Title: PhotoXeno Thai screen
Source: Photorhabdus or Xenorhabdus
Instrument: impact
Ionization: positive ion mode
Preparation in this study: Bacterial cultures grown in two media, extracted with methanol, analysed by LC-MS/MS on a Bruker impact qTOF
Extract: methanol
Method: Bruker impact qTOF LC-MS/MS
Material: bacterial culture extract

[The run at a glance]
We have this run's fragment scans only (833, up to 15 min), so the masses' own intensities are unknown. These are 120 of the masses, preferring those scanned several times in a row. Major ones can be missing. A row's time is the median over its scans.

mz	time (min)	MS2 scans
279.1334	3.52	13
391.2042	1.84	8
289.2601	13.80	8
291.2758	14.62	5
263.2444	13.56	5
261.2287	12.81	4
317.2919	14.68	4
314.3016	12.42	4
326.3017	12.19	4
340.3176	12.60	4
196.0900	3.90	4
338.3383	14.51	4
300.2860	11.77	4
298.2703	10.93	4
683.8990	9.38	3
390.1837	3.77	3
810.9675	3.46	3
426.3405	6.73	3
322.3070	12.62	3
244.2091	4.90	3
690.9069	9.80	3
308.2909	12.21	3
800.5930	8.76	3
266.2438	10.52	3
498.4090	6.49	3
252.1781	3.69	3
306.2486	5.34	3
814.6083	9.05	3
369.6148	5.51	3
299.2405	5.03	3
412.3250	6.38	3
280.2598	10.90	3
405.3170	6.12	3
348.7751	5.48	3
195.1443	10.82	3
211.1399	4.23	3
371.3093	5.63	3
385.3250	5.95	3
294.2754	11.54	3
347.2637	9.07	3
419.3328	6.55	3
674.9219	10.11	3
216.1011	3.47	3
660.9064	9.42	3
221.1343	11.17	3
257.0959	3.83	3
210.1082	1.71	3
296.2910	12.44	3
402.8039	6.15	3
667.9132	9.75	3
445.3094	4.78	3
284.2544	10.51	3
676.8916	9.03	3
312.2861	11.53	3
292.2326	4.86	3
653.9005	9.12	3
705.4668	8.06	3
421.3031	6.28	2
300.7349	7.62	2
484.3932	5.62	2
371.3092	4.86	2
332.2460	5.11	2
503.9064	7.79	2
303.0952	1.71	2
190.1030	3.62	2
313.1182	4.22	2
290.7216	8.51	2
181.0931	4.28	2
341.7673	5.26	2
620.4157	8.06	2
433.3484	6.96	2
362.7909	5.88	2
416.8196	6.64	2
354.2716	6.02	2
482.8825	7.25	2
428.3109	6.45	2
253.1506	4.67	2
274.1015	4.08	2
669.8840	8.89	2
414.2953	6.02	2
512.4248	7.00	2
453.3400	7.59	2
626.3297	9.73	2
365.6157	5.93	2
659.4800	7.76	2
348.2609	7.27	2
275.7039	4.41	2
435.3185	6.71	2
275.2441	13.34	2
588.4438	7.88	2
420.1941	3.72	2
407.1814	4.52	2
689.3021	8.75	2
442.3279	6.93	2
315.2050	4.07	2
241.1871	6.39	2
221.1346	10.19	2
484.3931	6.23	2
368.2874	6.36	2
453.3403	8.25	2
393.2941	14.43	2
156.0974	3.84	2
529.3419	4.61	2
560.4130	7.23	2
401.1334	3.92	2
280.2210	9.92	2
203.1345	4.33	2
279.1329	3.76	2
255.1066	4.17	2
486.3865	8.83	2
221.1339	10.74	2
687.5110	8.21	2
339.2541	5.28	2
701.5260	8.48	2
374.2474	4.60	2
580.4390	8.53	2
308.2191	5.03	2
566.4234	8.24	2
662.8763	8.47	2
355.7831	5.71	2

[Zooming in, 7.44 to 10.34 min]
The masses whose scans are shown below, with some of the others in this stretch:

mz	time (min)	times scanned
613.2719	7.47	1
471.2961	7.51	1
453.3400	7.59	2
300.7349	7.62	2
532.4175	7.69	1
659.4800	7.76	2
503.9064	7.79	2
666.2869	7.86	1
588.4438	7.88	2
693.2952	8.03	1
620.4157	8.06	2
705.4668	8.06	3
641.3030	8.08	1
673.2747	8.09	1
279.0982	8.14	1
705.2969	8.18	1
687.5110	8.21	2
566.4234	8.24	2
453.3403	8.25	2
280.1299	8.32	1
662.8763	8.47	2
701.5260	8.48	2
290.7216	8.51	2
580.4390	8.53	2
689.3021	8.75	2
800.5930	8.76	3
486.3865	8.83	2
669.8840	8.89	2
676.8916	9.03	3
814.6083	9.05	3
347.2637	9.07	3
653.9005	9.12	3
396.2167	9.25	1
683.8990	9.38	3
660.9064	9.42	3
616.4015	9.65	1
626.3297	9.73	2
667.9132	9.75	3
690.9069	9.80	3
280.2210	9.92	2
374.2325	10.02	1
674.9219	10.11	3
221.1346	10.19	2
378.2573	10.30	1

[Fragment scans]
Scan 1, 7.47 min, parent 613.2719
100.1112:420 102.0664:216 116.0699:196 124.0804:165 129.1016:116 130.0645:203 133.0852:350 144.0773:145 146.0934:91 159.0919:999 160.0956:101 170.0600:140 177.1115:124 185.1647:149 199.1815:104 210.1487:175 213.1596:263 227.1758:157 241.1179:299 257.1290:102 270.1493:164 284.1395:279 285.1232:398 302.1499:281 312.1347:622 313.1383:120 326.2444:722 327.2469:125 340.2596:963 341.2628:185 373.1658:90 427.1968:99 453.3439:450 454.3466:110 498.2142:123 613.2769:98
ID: Ion C33H37N6O6+, likely [M+H]+ of C33H36N6O6; structure open. Confidence 0.98.
Annotated peaks:
100.1112: C6H14N+
102.0664: C3H8N3O+
116.0699: C5H10NO2+
130.0645: C9H8N+
159.0919: C10H11N2+
170.0600: C11H8NO+
185.1647: C10H21N2O+
199.1815: C11H23N2O+
210.1487: C12H20NO2+
213.1596: C11H21N2O2+
270.1493: C17H20NO2+
498.2142: C28H28N5O4+ (C5H9NO2 lost)
613.2769: precursor

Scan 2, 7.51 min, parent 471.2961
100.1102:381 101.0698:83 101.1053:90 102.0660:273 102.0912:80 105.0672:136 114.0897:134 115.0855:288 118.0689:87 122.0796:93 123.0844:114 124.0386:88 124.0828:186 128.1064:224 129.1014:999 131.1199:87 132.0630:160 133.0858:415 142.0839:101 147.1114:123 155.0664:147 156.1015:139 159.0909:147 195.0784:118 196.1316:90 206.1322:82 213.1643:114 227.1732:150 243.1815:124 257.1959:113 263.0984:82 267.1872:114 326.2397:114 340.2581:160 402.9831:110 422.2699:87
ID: Fragments with one fitting formula: 132.0630 C5H10NO3+, 122.0796 C4H12NO3+, 115.0855 C5H11N2O+, 101.1053 C5H13N2+, 101.0698 C4H9N2O+, 100.1102 C6H14N+. No formula scored well. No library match.

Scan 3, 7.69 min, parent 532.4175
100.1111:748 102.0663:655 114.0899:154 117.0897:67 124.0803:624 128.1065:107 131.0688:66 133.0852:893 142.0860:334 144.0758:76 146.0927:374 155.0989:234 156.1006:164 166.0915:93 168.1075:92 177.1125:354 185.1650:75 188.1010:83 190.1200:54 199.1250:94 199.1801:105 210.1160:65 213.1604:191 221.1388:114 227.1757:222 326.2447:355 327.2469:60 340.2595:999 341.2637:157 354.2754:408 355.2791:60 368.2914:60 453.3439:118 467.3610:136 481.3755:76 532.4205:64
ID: Fragments with one fitting formula: 100.1111 C6H14N+. Tentative formulas, best first: C29H58NO7+ 0.44. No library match.

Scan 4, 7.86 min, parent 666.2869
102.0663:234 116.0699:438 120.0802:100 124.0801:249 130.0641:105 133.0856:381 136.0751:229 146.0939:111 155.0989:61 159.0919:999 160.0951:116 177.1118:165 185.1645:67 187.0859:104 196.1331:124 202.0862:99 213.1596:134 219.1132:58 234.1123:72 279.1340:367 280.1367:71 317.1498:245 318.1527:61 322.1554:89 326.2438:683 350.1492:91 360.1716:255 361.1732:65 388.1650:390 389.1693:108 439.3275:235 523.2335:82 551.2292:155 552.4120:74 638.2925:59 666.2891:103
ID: Ion formula probably C37H40N5O7+. Confidence 0.58.
Annotated peaks:
102.0663: C3H8N3O+
116.0699: C5H10NO2+
120.0802: C8H10N+
130.0641: C9H8N+
136.0751: C8H10NO+
146.0939: C10H12N+
159.0919: C10H11N2+
185.1645: C10H21N2O+
187.0859: C11H11N2O+
196.1331: C11H18NO2+
202.0862: C12H12NO2+
213.1596: C11H21N2O2+
234.1123: C13H16NO3+
551.2292: C32H31N4O5+ (C5H9NO2 lost)
638.2925: C36H40N5O6+ (CO lost)
666.2891: precursor
Candidates for C37H39N5O7 [M+H]+, with the chance of each:
CC1OC(=O)C2CCCN2C(=O)C(Cc2ccc(O)cc2)NC(=O)C(Cc2c[nH]c3ccccc23)NC(=O)C(Cc2ccccc2)NC1=O (in silico) 0.11
something else 0.89

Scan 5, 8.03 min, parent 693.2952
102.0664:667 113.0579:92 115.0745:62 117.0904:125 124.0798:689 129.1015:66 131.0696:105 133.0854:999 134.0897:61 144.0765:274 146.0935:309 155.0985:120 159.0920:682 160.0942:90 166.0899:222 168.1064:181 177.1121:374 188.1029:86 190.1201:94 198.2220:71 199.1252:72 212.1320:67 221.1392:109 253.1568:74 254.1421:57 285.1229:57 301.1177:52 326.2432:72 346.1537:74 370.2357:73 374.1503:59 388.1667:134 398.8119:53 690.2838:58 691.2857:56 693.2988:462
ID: No formula scored well. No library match.

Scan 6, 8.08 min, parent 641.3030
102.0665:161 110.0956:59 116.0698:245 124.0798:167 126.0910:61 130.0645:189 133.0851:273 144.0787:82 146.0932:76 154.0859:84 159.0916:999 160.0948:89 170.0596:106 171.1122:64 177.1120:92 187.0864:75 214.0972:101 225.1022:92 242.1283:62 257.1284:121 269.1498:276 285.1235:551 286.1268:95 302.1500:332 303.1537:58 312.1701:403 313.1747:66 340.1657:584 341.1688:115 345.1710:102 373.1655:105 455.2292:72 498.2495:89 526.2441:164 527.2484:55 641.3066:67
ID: Ion C35H41N6O6+, likely [M+H]+ of C35H40N6O6; structure open. Confidence 0.96.
Annotated peaks:
102.0665: C3H8N3O+
110.0956: C7H12N+
116.0698: C5H10NO2+
126.0910: C7H12NO+
130.0645: C9H8N+
144.0787: C10H10N+
154.0859: C8H12NO2+
159.0916: C10H11N2+
170.0596: C11H8NO+
171.1122: C8H15N2O2+
187.0864: C11H11N2O+
214.0972: C12H12N3O+
225.1022: C14H13N2O+
242.1283: C14H16N3O+
526.2441: C30H32N5O4+ (C5H9NO2 lost)
641.3066: precursor

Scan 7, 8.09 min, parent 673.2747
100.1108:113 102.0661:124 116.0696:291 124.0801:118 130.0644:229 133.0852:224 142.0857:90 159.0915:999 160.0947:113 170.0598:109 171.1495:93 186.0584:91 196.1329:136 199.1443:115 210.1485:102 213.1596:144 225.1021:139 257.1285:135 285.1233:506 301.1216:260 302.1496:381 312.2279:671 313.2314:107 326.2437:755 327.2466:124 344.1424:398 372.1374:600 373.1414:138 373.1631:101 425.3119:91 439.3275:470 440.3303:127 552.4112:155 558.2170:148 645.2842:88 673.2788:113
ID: Level 3: related to the [M+H]+ ion of xeneprotide A, CC1OC(=O)C2CCCN2C(=O)C(Cc2c[nH]c3ccccc23)NC(=O)C(Cc2c[nH]c3ccccc23)NC(=O)C1NC(=O)Cc1ccccc1, with -CH4 (-16.0313 Da). 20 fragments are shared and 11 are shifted. So [M+H]+ of C38H36N6O6. The formula is firmer than the structure.
Annotated peaks:
116.0696: C5H10NO2+
130.0644: C9H8N+
159.0915: C10H11N2+
170.0598: C11H8NO+
213.1596: C11H21N2O2+
225.1021: C14H13N2O+
344.1424: C26H18N+
372.1374: C27H18NO+
645.2842: C37H37N6O5+ (CO lost)
673.2788: precursor

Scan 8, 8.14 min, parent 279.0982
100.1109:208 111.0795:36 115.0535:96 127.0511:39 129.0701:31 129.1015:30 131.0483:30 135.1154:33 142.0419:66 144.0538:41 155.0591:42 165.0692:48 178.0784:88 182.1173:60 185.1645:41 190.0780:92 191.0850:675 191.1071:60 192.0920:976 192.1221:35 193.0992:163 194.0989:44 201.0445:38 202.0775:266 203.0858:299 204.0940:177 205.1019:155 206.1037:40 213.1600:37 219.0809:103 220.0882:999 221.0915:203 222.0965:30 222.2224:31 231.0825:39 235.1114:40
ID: Mass differences fit C3H2O3 to 193.0992. Fragments with one fitting formula: 100.1109 C6H14N+. No formula scored well. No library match.

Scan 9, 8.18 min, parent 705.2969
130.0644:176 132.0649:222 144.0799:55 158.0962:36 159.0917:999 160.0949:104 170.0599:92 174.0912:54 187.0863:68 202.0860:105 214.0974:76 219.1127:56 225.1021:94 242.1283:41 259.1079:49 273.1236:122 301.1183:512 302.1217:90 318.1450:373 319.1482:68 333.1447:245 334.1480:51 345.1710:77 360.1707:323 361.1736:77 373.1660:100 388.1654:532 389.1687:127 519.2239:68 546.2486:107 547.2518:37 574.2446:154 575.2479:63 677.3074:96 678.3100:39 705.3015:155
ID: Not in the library, but it fragments like xeneprotide A (CC1OC(=O)C2CCCN2C(=O)C(Cc2c[nH]c3ccccc23)NC(=O)C(Cc2c[nH]c3ccccc23)NC(=O)C1NC(=O)Cc1ccccc1) offset by +15.9949 = +O. 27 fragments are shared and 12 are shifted. That gives C39H40N6O7 ([M+H]+). Likely change: an extra oxygen (hydroxylated or oxidized form).
Annotated peaks:
130.0644: C9H8N+
144.0799: C10H10N+
158.0962: C11H12N+
159.0917: C10H11N2+
170.0599: C11H8NO+
174.0912: C11H12NO+
187.0863: C11H11N2O+
202.0860: C12H12NO2+
214.0974: C12H12N3O+
219.1127: C12H15N2O2+
225.1021: C14H13N2O+
242.1283: C14H16N3O+
705.3015: precursor

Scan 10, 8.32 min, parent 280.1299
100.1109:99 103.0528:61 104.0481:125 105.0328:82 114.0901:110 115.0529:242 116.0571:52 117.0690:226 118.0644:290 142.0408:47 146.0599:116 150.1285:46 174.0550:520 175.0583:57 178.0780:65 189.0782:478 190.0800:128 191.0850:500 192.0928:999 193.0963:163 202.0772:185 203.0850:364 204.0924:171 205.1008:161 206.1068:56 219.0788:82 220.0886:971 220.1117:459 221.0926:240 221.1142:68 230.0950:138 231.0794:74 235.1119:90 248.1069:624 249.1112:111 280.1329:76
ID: C18H18NO2+ fits the precursor's mass; [M+H]+ of C18H17NO2. Structure not assigned.
Annotated peaks:
103.0528: C8H7+ (C10H11NO2 lost)
104.0481: C7H6N+ (C11H12O2 lost)
105.0328: C7H5O+ (C11H13NO lost)
114.0901: C6H12NO+ (C12H6O lost)
115.0529: C9H7+ (C9H11NO2 lost)
117.0690: C9H9+ (C9H9NO2 lost)
118.0644: C8H8N+ (C10H10O2 lost)
146.0599: C9H8NO+ (C9H10O lost)
174.0550: C10H8NO2+ (C8H10 lost)
191.0850: C15H11+ (C3H7NO2 lost)
203.0850: C16H11+ (C2H7NO2 lost)
205.1008: C16H13+ (C2H5NO2 lost)
219.0788: C16H11O+ (C2H7NO lost)
220.1117: C16H14N+ (C2H4O2 lost)
230.0950: C17H12N+
231.0794: C17H11O+
235.1119: C17H15O+ (CH3NO lost)
248.1069: C17H14NO+ (CH4O lost)
280.1329: precursor

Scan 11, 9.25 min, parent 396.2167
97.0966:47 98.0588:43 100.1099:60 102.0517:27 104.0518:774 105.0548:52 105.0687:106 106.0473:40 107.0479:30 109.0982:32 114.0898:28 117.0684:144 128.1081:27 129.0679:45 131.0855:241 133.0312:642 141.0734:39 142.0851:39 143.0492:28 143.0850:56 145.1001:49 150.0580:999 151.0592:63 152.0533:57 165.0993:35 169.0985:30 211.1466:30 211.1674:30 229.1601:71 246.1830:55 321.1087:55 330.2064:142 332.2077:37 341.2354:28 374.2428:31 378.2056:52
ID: Ion C21H34NO4S+, likely [M+H]+ of C21H33NO4S; structure open. Confidence 0.92. Likely class: Carboxylic acids and derivatives.
Annotated peaks:
98.0588: C5H8NO+
100.1099: C6H14N+
104.0518: C4H10NS+
105.0687: C8H9+
117.0684: C9H9+
129.0679: C10H9+
131.0855: C10H11+
133.0312: C5H9O2S+
143.0850: C11H11+
145.1001: C11H13+
150.0580: C5H12NO2S+
152.0533: C8H10NS+
229.1601: C13H25OS+ (C8H9NO3 lost)
246.1830: C16H24NO+ (C5H10O3S lost)
378.2056: C21H32NO3S+ (H2O lost)

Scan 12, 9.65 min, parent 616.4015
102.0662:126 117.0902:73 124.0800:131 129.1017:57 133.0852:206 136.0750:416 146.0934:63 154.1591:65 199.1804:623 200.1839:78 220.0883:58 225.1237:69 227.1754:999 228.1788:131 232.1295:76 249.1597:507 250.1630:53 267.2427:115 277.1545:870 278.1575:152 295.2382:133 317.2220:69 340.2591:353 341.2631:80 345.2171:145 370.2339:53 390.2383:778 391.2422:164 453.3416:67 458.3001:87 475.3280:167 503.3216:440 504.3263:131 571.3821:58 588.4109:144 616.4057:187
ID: Ion C33H54N5O6+, likely [M+H]+ of C33H53N5O6; structure open. Confidence 0.93. Likely class: Carboxylic acids and derivatives.
Annotated peaks:
102.0662: C3H8N3O+
117.0902: C6H13O2+
136.0750: C8H10NO+
154.1591: C10H20N+
199.1804: C11H23N2O+
267.2427: C16H31N2O+
345.2171: C20H29N2O3+
390.2383: C21H32N3O4+
571.3821: C32H51N4O5+ (CH3NO lost)
588.4109: C32H54N5O5+ (CO lost)
616.4057: precursor

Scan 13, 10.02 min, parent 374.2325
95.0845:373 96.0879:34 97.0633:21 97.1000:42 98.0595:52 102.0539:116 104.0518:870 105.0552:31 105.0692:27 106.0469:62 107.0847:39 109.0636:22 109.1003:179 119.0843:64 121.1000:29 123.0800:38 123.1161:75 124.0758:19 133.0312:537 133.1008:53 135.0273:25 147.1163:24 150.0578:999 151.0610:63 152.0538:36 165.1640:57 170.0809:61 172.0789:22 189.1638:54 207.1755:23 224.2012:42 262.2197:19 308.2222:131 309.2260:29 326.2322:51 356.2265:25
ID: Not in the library, but it fragments like FA 13:1 amide of methionine offset by +30.0106 = +CH2O. (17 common, 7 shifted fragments) So [M+H]+ of C19H35NO4S. Treat the relationship as a lead only.
Annotated peaks:
95.0845: C7H11+
97.0633: C6H9O+
97.1000: C7H13+
102.0539: C4H8NO2+
104.0518: C4H10NS+
107.0847: C8H11+
109.0636: C7H9O+
109.1003: C8H13+
121.1000: C9H13+
123.0800: C8H11O+
133.0312: C5H9O2S+
135.0273: C8H7S+
150.0578: C5H12NO2S+
152.0538: C8H10NS+
207.1755: C14H23O+ (C5H13NO3S lost)
326.2322: C18H32NO4+ (CH4S lost)

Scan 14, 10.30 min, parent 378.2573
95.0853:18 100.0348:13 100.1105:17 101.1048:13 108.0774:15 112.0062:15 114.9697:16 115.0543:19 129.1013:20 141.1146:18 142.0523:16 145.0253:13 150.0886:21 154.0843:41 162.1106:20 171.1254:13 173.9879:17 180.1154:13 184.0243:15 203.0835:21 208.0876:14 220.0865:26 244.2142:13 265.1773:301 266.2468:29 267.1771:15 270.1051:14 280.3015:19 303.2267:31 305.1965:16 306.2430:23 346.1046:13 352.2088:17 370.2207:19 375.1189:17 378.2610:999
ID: Ion C20H37NNaO4+, likely [M+Na]+ of C20H37NO4; structure open. Another ion of the same compound would help confirm this. Confidence 0.85.
Annotated peaks:
95.0853: C7H11+
100.0348: C2H7NNaO2+
100.1105: C6H14N+
108.0774: C5H11NNa+
115.0543: C9H7+
162.1106: C7H16NO3+
303.2267: C18H32NaO2+ (C2H5NO2 lost)
306.2430: C19H32NO2+
378.2610: precursor

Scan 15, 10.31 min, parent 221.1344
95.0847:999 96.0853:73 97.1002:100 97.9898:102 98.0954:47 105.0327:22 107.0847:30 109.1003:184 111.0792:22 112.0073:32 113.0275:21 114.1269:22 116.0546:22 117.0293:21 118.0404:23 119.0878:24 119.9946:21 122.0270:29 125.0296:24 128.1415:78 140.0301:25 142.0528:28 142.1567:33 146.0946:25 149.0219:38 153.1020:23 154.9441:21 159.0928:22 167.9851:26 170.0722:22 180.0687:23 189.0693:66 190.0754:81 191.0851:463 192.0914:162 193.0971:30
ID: Fragments with one fitting formula: 128.1415 C8H18N+, 97.1002 C7H13+. No formula scored well. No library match.

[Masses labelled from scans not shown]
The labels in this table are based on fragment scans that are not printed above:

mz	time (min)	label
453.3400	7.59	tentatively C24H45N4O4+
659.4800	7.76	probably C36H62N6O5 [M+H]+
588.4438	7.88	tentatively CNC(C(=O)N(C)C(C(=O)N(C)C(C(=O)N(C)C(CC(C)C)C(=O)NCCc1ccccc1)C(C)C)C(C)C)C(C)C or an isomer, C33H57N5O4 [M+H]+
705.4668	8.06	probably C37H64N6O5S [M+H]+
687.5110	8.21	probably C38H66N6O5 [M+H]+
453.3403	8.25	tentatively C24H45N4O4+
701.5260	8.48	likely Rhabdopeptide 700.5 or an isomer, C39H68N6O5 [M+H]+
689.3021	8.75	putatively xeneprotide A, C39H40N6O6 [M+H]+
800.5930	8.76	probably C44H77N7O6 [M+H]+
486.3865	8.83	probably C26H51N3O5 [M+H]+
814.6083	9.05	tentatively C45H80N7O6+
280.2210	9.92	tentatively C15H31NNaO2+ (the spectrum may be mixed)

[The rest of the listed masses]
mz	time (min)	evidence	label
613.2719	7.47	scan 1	probably C33H36N6O6 [M+H]+
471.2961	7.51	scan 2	no label
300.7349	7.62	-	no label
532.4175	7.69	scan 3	no label
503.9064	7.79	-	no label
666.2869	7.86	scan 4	tentatively C37H40N5O7+
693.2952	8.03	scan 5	no label
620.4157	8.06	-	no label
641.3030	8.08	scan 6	probably C35H40N6O6 [M+H]+
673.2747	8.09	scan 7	probably C38H36N6O6 [M+H]+
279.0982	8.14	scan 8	no label
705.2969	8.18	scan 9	probably C39H40N6O7 [M+H]+
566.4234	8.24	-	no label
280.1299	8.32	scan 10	probably C18H17NO2 [M+H]+
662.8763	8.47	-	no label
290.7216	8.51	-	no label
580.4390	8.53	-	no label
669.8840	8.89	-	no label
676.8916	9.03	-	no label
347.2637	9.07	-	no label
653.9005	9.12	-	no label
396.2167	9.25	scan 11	probably C21H33NO4S [M+H]+
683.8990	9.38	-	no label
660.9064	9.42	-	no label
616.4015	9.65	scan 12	probably C33H53N5O6 [M+H]+
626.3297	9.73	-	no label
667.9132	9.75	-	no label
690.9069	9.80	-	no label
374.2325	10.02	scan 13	probably C19H35NO4S [M+H]+
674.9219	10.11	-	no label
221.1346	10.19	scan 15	no label
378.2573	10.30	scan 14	probably C20H37NO4 [M+Na]+